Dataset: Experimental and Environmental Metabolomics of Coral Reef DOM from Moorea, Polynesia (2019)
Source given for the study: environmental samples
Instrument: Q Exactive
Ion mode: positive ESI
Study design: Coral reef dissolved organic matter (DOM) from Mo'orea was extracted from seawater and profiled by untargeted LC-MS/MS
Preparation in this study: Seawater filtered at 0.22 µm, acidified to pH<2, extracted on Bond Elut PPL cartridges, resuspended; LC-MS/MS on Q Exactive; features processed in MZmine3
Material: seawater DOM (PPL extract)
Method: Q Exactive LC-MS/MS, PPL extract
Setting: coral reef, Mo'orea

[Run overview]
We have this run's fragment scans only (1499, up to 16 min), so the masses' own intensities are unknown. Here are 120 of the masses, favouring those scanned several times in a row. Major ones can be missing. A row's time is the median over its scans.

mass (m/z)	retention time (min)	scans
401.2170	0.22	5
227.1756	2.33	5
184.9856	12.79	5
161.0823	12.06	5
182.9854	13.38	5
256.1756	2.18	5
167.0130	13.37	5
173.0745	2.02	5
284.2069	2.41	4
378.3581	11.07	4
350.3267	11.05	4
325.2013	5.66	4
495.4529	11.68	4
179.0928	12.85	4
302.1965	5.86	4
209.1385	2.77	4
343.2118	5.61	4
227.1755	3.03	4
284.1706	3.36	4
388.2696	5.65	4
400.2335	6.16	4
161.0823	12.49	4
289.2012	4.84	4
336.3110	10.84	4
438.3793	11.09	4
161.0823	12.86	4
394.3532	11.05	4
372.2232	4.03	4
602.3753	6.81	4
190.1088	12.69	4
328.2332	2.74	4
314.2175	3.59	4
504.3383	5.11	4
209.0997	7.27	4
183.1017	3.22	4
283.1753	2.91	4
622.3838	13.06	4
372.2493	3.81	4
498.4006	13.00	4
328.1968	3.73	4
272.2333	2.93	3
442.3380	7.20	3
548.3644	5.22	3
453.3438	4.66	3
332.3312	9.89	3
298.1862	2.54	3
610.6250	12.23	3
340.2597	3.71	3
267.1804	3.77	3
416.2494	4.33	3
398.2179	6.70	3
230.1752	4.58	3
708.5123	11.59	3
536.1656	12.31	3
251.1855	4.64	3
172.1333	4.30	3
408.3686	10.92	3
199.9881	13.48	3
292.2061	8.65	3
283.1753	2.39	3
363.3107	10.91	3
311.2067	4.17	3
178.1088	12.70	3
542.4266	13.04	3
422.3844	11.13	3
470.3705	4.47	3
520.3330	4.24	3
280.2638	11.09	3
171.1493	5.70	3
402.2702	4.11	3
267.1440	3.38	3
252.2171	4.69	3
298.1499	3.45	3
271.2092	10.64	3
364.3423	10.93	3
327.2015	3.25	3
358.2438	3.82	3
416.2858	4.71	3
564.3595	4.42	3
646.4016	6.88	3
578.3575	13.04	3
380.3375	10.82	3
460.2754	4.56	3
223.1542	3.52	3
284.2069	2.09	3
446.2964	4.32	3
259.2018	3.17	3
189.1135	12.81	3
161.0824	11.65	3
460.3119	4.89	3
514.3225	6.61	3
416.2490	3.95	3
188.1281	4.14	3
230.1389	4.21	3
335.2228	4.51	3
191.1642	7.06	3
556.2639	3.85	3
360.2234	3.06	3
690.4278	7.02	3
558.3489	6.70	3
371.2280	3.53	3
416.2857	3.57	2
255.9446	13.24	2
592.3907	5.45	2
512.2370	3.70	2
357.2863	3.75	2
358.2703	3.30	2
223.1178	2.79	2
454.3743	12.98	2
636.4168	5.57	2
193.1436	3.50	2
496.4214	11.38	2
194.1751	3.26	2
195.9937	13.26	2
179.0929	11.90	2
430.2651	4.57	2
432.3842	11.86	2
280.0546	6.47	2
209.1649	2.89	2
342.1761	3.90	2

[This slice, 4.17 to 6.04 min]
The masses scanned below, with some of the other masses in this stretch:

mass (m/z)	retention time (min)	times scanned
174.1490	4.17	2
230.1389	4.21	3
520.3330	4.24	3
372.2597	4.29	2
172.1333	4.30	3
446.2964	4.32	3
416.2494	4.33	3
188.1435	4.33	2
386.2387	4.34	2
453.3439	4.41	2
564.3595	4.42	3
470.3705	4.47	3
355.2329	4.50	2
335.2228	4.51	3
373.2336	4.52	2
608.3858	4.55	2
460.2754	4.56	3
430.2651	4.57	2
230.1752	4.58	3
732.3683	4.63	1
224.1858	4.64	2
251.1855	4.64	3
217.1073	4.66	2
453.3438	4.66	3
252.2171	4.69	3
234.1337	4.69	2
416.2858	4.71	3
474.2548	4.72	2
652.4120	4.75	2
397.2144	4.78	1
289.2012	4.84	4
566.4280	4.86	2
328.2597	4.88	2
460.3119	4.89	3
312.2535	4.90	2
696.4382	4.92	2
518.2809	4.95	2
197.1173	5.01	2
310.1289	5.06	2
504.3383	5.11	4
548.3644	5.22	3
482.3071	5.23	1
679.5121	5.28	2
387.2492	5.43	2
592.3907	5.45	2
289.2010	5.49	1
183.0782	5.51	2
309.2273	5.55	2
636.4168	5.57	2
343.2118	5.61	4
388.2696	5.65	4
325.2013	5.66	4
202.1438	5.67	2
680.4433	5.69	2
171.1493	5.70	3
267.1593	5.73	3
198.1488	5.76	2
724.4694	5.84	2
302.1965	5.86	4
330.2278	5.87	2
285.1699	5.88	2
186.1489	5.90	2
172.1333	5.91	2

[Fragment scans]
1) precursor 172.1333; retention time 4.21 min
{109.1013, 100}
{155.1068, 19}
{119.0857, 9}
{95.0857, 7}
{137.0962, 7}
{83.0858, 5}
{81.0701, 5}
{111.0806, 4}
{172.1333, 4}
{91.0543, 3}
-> Likely formula C9H14O2 ([M+NH4]+, ion C9H18NO2+). Confidence 0.83.

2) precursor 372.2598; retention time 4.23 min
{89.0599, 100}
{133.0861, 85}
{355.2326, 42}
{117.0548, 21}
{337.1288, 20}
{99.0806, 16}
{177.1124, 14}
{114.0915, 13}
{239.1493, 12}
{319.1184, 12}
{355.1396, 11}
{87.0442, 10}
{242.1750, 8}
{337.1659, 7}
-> Likely formula C16H34O8 ([M+NH4]+, ion C16H38NO8+). Confidence 0.97. Class: Organooxygen compounds.

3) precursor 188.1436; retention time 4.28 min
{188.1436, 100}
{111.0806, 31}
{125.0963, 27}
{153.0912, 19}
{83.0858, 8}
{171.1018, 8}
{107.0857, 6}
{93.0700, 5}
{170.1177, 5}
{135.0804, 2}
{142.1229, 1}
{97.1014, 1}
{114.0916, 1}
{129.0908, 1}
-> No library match. No confident formula. Low-mass fragments fit 107.0857 C8H11+, 93.0700 C7H9+, 83.0858 C6H11+.

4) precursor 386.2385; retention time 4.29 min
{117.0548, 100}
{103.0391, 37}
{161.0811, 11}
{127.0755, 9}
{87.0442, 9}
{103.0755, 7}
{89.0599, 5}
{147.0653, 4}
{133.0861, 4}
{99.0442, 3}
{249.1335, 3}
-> Likely formula C16H32O9 ([M+NH4]+, ion C16H36NO9+). Confidence 0.96.

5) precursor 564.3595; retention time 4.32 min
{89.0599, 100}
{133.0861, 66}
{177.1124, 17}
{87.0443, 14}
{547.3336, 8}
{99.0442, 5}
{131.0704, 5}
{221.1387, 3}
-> Level 2: dodecaethylene glycol | C24H50O13 | [M+NH4]+ | OCCOCCOCCOCCOCCOCCOCCOCCOCCOCCOCCOCCO. Compound class: Organic oxygen compounds > Organooxygen compounds.

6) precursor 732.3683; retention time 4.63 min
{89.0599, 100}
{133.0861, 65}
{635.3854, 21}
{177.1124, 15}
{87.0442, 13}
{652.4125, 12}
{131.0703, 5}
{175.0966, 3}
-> Tentatively O=S(=O)(O)OCCOCCOCCOCCOCCOCCOCCOCCOCCOCCOCCOCCOCCOCCO (C28H58O18S, [M+NH4]+). Confidence 0.68.
Ranked candidates for C28H58O18S [M+NH4]+: O=S(=O)(O)OCCOCCOCCOCCOCCOCCOCCOCCOCCOCCOCCOCCOCCOCCO, p=68%; not listed, p=32%

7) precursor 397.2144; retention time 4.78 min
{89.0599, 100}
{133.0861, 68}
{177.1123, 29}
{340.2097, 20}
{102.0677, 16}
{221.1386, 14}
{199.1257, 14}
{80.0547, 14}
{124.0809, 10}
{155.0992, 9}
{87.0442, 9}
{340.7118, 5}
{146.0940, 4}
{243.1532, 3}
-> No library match. No confident formula. Low-mass fragments fit 133.0861 C6H13O3+, 89.0599 C4H9O2+, 87.0442 C4H7O2+. Often a marker: 133.0861 (polyethylene glycol unit), 89.0599 (polyethylene glycol unit); isomers are possible.

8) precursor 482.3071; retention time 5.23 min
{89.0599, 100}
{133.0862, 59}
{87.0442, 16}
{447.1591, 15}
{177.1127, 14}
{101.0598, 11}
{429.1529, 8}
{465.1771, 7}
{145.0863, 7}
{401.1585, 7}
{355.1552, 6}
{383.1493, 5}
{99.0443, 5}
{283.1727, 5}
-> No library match. Ranked ion formulas (unconfirmed): C23H49NO5PS+, score 0.62. Top candidate: [M+H]+ of C23H48NO5PS. Low-mass fragments fit 145.0863 C7H13O3+, 133.0862 C6H13O3+, 101.0598 C5H9O2+, 89.0599 C4H9O2+, 87.0442 C4H7O2+. Often a marker: 133.0862 (polyethylene glycol unit), 89.0599 (polyethylene glycol unit); isomers are possible.

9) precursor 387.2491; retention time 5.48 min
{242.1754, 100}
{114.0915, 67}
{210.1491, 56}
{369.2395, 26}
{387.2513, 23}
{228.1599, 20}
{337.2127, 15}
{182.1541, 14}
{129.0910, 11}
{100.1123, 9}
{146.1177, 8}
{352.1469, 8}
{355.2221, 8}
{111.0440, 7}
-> Likely formula C19H34N2O6 ([M+H]+, ion C19H35N2O6+). Confidence 0.95.

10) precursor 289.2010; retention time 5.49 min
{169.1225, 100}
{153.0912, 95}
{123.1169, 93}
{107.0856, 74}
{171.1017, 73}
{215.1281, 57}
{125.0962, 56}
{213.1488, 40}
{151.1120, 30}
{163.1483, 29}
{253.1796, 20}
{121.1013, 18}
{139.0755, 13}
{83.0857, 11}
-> Likely formula C15H28O5 ([M+H]+, ion C15H29O5+). Confidence 0.91.

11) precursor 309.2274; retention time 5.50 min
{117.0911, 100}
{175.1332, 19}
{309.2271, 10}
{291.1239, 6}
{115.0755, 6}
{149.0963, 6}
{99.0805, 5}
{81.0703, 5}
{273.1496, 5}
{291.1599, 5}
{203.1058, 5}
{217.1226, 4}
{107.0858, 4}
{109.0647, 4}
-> Likely formula C15H32O6 ([M+H]+, ion C15H33O6+). Confidence 0.96.

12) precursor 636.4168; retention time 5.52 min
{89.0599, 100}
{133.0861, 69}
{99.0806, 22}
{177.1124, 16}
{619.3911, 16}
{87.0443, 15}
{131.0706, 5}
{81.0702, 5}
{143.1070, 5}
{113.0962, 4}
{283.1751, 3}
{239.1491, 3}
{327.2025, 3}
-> Likely formula C28H58O14 ([M+NH4]+, ion C28H62NO14+). Confidence 0.99.

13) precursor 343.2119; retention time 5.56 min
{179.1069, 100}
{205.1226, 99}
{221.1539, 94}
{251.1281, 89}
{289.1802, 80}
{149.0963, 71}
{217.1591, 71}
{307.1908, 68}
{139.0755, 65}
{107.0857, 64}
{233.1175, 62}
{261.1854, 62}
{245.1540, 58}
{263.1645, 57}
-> The ion is C18H31O6+. Confidence 1.00.

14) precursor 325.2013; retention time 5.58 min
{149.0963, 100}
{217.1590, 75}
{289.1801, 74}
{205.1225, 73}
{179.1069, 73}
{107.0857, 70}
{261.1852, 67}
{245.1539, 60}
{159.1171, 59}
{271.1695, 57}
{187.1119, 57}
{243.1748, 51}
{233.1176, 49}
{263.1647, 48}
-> The ion is C18H29O5+. Confidence 1.00.

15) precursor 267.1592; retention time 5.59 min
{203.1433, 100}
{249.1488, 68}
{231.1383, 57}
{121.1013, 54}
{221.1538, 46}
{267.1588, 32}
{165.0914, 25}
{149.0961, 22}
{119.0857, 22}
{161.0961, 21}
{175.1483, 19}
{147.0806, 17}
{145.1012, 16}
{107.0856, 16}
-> The ion is C15H23O4+. Confidence 1.00. Class: Prenol lipids.

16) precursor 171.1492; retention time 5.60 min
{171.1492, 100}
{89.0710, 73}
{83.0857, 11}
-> Likely formula C9H18N2O ([M+H]+, ion C9H19N2O+). Confidence 0.94.
Ranked candidates for C9H18N2O [M+H]+: 2-amino-N-cyclohexylpropanamide, CC(N)C(=O)NC1CCCCC1, p=8%; 2-(methylamino)-N-(1-methylcyclopentyl)acetamide, CNCC(=O)NC1(C)CCCC1, p=4%; 1-Cyclohexyl-3-ethylurea, CCNC(=O)NC1CCCCC1, p=4%; not listed, p=84%

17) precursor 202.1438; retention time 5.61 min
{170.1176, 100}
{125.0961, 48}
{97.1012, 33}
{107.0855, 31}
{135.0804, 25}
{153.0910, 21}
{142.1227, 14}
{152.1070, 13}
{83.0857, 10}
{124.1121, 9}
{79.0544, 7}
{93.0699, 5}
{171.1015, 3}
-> The ion is C10H20NO3+. Confidence 1.00. Class: Fatty Acyls.

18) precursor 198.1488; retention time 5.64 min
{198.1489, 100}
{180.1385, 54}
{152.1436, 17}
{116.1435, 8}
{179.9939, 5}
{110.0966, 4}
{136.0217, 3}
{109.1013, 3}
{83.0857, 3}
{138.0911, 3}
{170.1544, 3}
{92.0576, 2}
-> The ion is C11H20NO2+. Confidence 1.00.

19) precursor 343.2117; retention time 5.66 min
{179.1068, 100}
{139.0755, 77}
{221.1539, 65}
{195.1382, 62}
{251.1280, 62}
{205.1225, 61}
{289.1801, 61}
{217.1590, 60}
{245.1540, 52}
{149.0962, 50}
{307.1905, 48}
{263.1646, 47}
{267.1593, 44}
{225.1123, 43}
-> The ion is C18H31O6+. Confidence 1.00.

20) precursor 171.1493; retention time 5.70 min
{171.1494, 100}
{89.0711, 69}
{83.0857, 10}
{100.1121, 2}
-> Likely formula C9H18N2O ([M+H]+, ion C9H19N2O+). Confidence 0.93.
Ranked candidates for C9H18N2O [M+H]+: 2-amino-N-cyclohexylpropanamide, CC(N)C(=O)NC1CCCCC1, p=8%; 2-(methylamino)-N-(1-methylcyclopentyl)acetamide, CNCC(=O)NC1(C)CCCC1, p=4%; 1-Cyclohexyl-3-ethylurea, CCNC(=O)NC1CCCCC1, p=4%; not listed, p=84%

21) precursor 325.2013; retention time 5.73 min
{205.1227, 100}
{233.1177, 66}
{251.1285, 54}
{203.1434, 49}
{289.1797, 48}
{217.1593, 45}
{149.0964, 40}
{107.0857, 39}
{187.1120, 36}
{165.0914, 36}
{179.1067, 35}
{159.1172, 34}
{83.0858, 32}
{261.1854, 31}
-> The ion is C18H29O5+. Confidence 1.00.

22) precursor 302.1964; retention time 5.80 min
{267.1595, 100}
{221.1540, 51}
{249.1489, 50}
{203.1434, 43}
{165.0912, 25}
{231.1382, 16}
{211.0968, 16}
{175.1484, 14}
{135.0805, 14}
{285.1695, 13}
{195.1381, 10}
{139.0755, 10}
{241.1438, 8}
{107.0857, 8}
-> The ion is C15H28NO5+. Confidence 1.00.

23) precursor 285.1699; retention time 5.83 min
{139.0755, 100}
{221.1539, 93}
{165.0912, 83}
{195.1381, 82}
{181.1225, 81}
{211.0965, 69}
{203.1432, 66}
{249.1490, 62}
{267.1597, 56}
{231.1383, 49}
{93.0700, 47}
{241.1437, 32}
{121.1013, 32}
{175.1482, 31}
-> The ion is C15H25O5+. Confidence 1.00.

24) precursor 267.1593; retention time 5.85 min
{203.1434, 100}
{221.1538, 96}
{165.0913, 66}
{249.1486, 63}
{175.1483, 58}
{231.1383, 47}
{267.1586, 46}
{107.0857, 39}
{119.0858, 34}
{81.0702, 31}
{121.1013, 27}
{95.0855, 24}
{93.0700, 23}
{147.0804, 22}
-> The ion is C15H23O4+. Confidence 1.00. Class: Prenol lipids.

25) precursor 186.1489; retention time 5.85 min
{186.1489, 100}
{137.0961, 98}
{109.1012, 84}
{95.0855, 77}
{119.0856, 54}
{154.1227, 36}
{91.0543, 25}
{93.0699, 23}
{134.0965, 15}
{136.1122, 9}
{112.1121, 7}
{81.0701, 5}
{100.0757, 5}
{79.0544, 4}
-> The ion is C10H20NO2+. Confidence 1.00.

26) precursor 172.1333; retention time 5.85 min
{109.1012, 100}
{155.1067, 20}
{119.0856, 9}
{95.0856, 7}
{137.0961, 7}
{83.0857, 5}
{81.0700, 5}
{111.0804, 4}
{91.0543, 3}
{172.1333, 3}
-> Likely formula C9H14O2 ([M+NH4]+, ion C9H18NO2+). Confidence 0.83.

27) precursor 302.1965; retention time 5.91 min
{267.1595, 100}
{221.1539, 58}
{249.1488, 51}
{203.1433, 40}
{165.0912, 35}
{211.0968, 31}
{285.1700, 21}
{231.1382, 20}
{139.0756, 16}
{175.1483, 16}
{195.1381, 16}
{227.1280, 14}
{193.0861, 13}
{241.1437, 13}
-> Likely formula C15H24O5 ([M+NH4]+, ion C15H28NO5+). Confidence 0.99.

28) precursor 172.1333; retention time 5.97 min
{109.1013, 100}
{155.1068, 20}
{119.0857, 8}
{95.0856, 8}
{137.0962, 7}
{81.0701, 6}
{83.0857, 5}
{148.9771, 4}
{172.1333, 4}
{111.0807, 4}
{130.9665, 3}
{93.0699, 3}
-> Likely formula C9H14O2 ([M+NH4]+, ion C9H18NO2+). Confidence 0.83.

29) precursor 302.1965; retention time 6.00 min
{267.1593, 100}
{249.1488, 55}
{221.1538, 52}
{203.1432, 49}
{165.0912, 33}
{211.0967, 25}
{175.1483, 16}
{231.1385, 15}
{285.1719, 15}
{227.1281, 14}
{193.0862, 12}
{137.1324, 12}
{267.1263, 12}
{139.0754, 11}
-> Likely formula C15H24O5 ([M+NH4]+, ion C15H28NO5+). Confidence 0.95.

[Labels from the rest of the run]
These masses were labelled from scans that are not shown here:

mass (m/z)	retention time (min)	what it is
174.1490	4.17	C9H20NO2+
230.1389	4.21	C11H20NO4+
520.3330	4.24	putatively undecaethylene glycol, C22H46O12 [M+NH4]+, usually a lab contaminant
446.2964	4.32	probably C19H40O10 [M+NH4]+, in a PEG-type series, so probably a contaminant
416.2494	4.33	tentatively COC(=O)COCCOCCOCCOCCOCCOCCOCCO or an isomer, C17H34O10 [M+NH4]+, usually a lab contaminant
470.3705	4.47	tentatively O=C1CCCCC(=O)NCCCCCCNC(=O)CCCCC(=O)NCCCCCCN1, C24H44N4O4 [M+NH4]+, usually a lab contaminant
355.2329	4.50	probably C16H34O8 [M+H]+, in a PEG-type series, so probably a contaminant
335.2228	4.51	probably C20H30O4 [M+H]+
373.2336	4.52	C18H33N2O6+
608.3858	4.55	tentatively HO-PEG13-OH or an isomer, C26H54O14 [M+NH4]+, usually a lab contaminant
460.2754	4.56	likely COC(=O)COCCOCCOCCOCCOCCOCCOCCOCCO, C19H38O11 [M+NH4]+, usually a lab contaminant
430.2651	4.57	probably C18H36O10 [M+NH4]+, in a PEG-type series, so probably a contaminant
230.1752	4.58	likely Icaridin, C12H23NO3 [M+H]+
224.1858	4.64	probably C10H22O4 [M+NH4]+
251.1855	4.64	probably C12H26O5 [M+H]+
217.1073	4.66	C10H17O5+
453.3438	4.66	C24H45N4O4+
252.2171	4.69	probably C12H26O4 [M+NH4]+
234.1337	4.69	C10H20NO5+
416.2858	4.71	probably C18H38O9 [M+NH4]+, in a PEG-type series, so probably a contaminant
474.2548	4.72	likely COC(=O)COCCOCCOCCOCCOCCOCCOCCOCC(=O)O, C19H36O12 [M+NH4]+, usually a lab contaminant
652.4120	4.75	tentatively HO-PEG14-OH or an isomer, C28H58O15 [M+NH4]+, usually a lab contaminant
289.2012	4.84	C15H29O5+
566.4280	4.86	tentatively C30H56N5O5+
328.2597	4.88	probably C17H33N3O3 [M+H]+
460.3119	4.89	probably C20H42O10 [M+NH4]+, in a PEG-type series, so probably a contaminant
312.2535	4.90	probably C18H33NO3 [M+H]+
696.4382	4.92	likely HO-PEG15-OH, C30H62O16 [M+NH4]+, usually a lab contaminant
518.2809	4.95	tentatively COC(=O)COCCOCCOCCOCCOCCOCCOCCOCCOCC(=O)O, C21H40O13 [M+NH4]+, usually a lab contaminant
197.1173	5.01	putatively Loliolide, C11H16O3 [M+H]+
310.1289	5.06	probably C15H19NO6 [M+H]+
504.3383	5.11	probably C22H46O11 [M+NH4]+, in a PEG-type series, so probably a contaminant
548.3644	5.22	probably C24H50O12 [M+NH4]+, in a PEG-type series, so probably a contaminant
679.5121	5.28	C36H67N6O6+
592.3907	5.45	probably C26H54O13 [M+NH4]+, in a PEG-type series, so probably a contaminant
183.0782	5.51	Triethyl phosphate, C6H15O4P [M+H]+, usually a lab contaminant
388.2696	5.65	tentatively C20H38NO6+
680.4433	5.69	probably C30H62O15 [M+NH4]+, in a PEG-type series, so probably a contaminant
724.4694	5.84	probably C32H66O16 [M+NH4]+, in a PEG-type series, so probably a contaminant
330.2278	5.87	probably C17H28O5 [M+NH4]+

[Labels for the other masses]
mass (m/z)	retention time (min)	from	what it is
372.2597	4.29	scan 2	probably C16H34O8 [M+NH4]+, in a PEG-type series, so probably a contaminant
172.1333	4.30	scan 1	probably C9H14O2 [M+NH4]+
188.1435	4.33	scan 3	no label
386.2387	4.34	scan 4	probably C16H32O9 [M+NH4]+, in a PEG-type series, so probably a contaminant
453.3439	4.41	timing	probably [M+H]+ of the molecule that gives 470.3705 (tentatively O=C1CCCCC(=O)NCCCCCCNC(=O)CCCCC(=O)NCCCCCCN1), usually a lab contaminant
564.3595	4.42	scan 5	putatively dodecaethylene glycol, C24H50O13 [M+NH4]+, usually a lab contaminant
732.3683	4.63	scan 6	tentatively O=S(=O)(O)OCCOCCOCCOCCOCCOCCOCCOCCOCCOCCOCCOCCOCCOCCO, C28H58O18S [M+NH4]+, usually a lab contaminant
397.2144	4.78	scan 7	no label
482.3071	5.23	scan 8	no label
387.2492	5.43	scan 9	probably C19H34N2O6 [M+H]+
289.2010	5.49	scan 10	probably C15H28O5 [M+H]+
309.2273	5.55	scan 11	probably C15H32O6 [M+H]+
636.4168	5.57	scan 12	probably C28H58O14 [M+NH4]+, in a PEG-type series, so probably a contaminant
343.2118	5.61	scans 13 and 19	C18H31O6+
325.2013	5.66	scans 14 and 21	C18H29O5+
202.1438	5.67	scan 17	C10H20NO3+
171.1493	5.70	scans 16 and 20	probably C9H18N2O [M+H]+
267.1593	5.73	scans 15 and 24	C15H23O4+
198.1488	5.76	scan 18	C11H20NO2+
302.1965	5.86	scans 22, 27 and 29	probably C15H24O5 [M+NH4]+
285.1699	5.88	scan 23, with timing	probably [M+H]+ of the molecule that gives 302.1965 (C15H24O5)
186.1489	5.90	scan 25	C10H20NO2+
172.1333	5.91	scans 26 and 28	probably C9H14O2 [M+NH4]+

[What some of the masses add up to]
- At 4.47 min, 2 masses probably come from one molecule, tentatively O=C1CCCCC(=O)NCCCCCCNC(=O)CCCCC(=O)NCCCCCCN1 (C24H44N4O4), usually a lab contaminant: 470.3705 [M+NH4]+ and 453.3439 [M+H]+.
- At 5.86 min, 2 masses probably come from one molecule, C15H24O5: 302.1965 [M+NH4]+ and 285.1699 [M+H]+.